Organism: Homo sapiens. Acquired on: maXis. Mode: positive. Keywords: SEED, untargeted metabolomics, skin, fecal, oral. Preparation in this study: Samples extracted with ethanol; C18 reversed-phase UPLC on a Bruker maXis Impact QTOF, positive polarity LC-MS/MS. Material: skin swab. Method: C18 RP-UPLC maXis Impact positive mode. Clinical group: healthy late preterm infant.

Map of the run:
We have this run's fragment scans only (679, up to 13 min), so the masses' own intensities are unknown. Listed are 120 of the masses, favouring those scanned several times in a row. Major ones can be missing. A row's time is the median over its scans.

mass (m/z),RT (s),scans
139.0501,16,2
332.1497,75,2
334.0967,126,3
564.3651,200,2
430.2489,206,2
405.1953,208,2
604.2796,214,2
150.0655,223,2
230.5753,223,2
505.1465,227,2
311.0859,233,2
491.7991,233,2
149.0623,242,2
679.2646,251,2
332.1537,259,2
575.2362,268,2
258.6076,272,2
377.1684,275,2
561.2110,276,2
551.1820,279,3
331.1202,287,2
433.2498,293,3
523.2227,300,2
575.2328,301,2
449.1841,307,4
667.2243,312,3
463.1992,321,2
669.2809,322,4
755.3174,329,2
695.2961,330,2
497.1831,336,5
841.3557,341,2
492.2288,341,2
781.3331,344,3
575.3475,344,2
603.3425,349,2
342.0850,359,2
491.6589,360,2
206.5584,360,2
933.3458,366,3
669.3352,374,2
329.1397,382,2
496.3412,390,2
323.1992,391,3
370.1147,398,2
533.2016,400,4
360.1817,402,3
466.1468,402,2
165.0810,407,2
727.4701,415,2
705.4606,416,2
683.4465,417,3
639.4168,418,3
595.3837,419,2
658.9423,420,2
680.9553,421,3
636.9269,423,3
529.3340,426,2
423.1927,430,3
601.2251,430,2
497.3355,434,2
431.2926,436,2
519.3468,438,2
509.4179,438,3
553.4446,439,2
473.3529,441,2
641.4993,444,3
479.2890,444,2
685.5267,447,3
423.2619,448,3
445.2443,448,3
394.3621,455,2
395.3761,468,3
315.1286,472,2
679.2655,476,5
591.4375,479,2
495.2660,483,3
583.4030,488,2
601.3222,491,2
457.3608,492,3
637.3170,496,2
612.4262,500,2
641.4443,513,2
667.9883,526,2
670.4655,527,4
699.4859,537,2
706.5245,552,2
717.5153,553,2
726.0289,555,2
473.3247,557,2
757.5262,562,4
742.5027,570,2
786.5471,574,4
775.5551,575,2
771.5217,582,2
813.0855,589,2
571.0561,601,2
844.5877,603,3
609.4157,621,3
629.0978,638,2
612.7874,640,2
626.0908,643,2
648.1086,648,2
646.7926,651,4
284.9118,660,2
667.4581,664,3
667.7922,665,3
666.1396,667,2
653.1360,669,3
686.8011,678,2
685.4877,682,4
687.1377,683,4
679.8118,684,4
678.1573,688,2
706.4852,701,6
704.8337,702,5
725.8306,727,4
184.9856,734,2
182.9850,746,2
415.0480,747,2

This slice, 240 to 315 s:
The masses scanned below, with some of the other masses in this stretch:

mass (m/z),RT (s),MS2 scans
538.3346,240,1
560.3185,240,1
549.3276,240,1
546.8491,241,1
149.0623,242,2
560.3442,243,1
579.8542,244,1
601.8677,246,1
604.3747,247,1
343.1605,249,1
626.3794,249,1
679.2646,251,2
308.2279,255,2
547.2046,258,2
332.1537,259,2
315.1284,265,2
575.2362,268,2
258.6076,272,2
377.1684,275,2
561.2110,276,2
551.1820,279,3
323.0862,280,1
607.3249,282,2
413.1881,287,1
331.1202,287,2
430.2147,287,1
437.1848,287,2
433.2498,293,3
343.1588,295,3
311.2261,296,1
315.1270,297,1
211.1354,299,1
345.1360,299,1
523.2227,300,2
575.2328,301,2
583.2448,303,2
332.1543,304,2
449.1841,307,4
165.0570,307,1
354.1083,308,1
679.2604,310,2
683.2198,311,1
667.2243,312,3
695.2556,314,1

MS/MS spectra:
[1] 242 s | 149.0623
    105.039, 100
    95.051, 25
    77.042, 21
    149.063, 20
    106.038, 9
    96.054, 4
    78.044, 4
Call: Candidate ion formulas, none certain: C6H13O2S+ 0.47. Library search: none.

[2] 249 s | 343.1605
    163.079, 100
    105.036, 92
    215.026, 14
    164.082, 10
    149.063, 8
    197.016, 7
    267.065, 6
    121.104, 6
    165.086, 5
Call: Ion formula probably C18H20FN4O2+. A better scan would help confirm this. Confidence 0.64.
Peak assignments:
105.036 C4H6FO2+
121.104 C6H14FO+

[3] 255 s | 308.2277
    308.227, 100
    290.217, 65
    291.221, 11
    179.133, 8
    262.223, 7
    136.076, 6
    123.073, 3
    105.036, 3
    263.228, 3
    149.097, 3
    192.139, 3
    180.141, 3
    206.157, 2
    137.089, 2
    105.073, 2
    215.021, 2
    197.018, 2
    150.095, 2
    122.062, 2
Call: Mass differences fit H2O to 290.217, CH2O2 to 262.223. No formula scored well. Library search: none.

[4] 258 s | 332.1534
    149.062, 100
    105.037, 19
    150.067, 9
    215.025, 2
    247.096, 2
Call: Composition C18H22NO5+; not identified further. A better scan would help confirm this. Much of the strong signal is not assigned to this ion.

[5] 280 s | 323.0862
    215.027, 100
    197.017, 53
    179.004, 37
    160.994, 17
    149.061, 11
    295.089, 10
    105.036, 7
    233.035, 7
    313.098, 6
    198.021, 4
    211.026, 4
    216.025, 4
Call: Candidate ion formulas, none certain: C12H16N2NaO7+ 0.14. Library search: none.

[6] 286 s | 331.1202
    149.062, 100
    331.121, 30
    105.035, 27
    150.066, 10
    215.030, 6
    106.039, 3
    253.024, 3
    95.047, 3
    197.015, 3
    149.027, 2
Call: Ion formula probably C18H19O6+. A better scan would help confirm this. Much of the strong signal is not assigned to this ion.

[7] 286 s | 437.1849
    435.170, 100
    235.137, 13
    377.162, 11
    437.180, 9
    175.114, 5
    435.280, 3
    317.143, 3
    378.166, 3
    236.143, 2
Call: Mass differences fit C2H4O2 to 377.162. Candidate ion formulas, none certain: C23H25N4O5+ 0.13. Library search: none.

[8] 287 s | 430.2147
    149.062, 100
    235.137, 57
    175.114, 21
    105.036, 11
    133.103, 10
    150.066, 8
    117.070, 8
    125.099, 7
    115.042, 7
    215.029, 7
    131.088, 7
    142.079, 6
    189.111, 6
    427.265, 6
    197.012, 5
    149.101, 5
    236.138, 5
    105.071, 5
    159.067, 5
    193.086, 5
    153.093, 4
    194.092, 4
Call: Candidate ion formulas, none certain: C23H32N3O3S+ 0.08. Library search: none.

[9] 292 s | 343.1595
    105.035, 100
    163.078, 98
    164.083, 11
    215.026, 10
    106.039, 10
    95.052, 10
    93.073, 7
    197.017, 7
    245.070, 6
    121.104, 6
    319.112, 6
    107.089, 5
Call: Ion formula probably C20H24ClN2O+. A better scan would help confirm this. Confidence 0.65.
Peak assignments:
105.035 C7H5O+
197.017 C13H6Cl+
215.026 C13H8ClO+
245.070 C15H14ClO+ loss of C5H10N2

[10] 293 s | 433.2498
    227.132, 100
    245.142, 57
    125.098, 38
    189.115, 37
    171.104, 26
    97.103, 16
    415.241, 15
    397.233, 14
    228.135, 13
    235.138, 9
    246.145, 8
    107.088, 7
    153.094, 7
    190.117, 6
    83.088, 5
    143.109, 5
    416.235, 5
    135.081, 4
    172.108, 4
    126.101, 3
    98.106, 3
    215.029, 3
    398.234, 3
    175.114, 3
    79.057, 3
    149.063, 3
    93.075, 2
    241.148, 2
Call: Mass differences fit H2O to 415.241. By mass alone: 125.098 C8H13O+, 83.088 C6H11+. No formula scored well. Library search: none.

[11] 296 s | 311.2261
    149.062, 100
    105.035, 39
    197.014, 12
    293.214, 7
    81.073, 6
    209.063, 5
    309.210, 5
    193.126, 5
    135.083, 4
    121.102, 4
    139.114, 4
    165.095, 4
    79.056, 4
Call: Composition C18H31O4+; not identified further. A better scan would help confirm this. Much of the strong signal is not assigned to this ion.

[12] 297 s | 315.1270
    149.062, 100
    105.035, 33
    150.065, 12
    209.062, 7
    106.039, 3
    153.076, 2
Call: C18H19O5+; most likely C18H18O5 as [M+H]+. No structure assigned. A better scan would help confirm this. Confidence 0.70.
Peak assignments:
105.035 C7H5O+
149.062 C9H9O2+
209.062 C14H9O2+

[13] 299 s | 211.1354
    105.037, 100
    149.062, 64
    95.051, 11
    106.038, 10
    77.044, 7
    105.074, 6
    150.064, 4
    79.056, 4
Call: Composition C12H19O3+; not identified further. A better scan would help confirm this. Much of the strong signal is not assigned to this ion.

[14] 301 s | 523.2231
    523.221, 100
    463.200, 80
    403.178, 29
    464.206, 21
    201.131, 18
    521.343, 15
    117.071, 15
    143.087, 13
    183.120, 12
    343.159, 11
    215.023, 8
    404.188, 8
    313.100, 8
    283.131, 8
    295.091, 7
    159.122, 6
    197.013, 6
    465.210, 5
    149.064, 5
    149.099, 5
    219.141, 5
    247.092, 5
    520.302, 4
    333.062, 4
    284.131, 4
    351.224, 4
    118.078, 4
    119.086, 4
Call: Mass differences fit C2H4O2 to 463.200, C6H12O6 to 343.159. No formula scored well. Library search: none.

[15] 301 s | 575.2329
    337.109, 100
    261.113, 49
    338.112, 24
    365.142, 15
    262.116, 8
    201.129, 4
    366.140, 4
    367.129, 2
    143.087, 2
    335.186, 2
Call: Ion formula probably C31H36NaO9+. A better scan would help confirm this. Confidence 0.71.
Peak assignments:
201.129 C14H17O+
261.113 C15H17O4+
337.109 C20H17O5+
365.142 C22H21O5+

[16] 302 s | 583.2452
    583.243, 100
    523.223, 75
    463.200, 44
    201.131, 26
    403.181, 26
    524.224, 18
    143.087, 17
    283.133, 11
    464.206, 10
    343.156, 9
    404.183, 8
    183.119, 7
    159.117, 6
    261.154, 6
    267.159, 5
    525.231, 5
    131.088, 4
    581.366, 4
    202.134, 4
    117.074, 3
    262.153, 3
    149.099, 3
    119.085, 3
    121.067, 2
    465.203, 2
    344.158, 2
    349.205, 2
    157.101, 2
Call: Ion formula probably C28H39O13+. A better scan would help confirm this. Confidence 0.51.
Peak assignments:
143.087 C11H11+
159.117 C12H15+
267.159 C15H23O4+
283.133 C18H19O3+
343.156 C20H23O5+
403.181 C15H31O12+
463.200 C24H31O9+
523.223 C26H35O11+ loss of C2H4O2
525.231 C26H37O11+ loss of C2H2O2
583.243 C28H39O13+ (precursor)

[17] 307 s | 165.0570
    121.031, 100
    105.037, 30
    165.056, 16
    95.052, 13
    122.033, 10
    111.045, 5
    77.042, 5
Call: Candidate ion formulas, none certain: C6H13O3S+ 0.41. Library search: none.

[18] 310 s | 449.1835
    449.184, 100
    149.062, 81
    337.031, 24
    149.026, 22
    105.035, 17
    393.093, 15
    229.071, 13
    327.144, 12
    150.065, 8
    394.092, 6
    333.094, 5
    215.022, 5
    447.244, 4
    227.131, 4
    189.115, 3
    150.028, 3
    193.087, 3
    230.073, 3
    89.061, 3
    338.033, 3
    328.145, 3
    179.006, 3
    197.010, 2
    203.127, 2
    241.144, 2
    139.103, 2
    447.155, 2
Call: Ion formula probably C21H30NaO9+. A better scan would help confirm this. Confidence 0.78.
Peak assignments:
105.035 C7H5O+
149.062 C9H9O2+
193.087 C11H13O3+
227.131 C12H19O4+
333.094 C15H18NaO7+
449.184 C21H30NaO9+ (precursor)

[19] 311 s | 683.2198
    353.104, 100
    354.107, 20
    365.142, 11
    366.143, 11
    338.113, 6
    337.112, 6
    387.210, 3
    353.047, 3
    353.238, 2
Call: Candidate ion formulas, none certain: C31H39O17+ 0.65. If right, neutral C31H38O17, [M+H]+. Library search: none.

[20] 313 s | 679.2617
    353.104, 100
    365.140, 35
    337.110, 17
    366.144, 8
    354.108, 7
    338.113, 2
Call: Candidate ion formulas, none certain: C33H43O15+ 0.47. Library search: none.

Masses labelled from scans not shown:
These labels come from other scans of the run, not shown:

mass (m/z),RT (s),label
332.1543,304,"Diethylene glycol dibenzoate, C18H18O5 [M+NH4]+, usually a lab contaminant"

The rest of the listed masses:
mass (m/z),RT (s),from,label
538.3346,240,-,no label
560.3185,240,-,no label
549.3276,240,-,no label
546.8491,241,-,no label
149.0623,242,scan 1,no label
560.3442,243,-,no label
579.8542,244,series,"likely a PEG-type polymer or detergent, one of a series 44.026 Da apart in neutral mass"
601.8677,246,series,"likely a PEG-type polymer or detergent, one of a series 44.026 Da apart in neutral mass"
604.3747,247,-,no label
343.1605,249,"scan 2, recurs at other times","tentatively C18H20FN4O2+ (perhaps background, or a peak's tail)"
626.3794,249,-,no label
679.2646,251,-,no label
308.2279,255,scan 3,no label
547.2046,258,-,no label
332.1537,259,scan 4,probably C18H22NO5+ (the spectrum may be mixed)
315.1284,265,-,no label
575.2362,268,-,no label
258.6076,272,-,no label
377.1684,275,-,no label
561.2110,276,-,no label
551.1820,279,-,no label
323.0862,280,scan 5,no label
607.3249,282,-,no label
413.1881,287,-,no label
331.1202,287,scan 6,tentatively C18H19O6+ (the spectrum may be mixed)
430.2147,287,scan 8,no label
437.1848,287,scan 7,no label
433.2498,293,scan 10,no label
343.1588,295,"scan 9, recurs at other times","tentatively C20H24ClN2O+ (perhaps background, or a peak's tail)"
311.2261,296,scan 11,probably C18H31O4+ (the spectrum may be mixed)
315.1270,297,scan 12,probably C18H18O5 [M+H]+
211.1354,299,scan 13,probably C12H19O3+ (the spectrum may be mixed)
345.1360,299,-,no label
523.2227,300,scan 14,no label
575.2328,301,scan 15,tentatively C31H36NaO9+
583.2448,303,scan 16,tentatively C28H39O13+
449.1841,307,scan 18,tentatively C21H30NaO9+
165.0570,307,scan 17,no label
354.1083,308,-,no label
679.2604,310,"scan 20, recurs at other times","no label (perhaps background, or a peak's tail)"
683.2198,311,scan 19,no label
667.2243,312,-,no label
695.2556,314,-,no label